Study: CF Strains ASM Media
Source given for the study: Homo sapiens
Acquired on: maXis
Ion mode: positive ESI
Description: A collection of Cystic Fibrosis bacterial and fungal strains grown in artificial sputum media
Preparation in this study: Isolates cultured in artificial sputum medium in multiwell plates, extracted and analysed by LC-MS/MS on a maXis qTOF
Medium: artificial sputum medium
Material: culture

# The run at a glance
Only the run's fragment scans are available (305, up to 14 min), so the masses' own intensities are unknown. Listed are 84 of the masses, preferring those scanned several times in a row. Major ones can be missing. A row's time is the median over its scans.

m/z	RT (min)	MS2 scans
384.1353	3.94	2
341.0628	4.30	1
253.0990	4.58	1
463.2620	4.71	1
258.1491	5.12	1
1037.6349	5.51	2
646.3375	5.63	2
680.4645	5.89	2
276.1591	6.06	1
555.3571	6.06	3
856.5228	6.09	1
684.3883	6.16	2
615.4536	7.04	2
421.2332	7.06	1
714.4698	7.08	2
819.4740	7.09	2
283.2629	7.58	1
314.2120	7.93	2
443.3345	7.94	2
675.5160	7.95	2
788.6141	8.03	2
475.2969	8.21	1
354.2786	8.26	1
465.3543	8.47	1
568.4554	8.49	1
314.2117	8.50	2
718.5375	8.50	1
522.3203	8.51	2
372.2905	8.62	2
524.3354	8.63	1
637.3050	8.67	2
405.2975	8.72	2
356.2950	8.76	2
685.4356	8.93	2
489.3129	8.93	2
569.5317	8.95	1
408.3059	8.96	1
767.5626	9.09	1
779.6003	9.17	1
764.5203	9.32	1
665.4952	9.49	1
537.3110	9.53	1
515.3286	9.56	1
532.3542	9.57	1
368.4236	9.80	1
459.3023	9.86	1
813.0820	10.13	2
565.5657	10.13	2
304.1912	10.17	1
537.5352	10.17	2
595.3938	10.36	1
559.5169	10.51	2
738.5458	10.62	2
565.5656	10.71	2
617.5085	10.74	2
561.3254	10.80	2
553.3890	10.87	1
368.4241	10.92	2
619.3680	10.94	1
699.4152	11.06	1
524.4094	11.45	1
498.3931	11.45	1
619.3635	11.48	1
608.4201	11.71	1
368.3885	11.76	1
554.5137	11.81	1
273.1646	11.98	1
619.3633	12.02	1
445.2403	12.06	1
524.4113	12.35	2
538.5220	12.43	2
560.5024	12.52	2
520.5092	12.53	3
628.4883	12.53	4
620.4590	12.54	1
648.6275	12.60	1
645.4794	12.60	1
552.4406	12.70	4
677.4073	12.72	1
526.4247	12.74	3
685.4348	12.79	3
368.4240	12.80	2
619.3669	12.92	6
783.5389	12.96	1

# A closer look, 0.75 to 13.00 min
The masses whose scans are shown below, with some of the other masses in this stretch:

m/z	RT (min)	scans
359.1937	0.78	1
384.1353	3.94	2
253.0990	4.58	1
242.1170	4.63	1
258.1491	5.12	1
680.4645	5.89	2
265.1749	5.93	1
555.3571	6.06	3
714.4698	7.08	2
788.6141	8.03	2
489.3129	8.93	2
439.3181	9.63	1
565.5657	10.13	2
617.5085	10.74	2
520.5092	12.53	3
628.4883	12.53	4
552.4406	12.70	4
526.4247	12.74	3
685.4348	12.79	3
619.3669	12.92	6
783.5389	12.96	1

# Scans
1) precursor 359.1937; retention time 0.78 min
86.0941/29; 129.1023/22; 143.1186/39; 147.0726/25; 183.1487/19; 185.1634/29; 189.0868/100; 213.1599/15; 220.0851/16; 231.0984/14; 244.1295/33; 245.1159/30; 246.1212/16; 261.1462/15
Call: No annotation.

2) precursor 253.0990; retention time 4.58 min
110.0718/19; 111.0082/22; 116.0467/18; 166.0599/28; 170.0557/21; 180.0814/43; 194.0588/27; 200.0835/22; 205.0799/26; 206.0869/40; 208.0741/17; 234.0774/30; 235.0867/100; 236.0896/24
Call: Ion formula probably C15H13N2O2+. A better scan would help confirm this. Much of the strong signal is not assigned to this ion.

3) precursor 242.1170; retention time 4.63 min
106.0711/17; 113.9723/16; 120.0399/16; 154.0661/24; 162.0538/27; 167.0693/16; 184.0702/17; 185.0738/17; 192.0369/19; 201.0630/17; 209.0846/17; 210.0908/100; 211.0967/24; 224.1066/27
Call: Likely formula C15H15NO2 ([M+H]+, ion C15H16NO2+). Much of the strong signal is not assigned to this ion.

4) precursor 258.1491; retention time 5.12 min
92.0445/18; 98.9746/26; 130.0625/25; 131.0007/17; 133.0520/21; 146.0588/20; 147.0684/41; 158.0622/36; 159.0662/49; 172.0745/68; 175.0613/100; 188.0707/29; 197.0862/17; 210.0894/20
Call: Composition C16H20NO2+; not identified further. A better scan would help confirm this. Much of the strong signal is not assigned to this ion.

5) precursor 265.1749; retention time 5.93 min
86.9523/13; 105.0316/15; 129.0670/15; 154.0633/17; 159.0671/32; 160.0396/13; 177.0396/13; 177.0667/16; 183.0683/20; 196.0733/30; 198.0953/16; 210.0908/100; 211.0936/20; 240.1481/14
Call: Not annotated.

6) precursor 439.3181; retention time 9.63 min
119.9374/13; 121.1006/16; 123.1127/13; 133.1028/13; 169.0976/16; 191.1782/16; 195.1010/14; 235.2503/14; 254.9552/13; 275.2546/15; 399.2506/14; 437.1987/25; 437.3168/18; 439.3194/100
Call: Ion formula probably C27H44NaO3+.

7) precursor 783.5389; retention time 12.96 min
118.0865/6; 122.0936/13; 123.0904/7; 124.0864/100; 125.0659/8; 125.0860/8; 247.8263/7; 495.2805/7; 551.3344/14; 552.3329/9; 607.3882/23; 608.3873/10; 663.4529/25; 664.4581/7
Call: Low-mass fragments fit 118.0865 C5H12NO2+.

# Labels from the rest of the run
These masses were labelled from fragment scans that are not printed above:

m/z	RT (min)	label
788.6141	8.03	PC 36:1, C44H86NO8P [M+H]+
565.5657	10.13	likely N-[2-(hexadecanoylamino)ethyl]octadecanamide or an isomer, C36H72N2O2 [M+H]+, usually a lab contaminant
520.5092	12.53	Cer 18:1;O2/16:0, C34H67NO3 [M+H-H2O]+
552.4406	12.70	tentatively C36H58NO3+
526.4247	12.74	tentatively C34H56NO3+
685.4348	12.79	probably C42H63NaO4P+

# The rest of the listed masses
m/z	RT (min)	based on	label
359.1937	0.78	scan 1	unlabelled
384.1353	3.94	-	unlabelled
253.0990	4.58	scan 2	tentatively C15H13N2O2+ (the spectrum may be mixed)
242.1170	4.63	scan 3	probably C15H15NO2 [M+H]+ (the spectrum may be mixed)
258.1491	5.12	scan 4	probably C16H20NO2+ (the spectrum may be mixed)
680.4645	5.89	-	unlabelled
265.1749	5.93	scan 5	unlabelled
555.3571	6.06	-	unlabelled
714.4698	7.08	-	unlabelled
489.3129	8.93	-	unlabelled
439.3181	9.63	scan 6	tentatively C27H44NaO3+
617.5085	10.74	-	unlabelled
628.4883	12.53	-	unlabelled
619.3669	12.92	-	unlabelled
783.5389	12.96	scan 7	unlabelled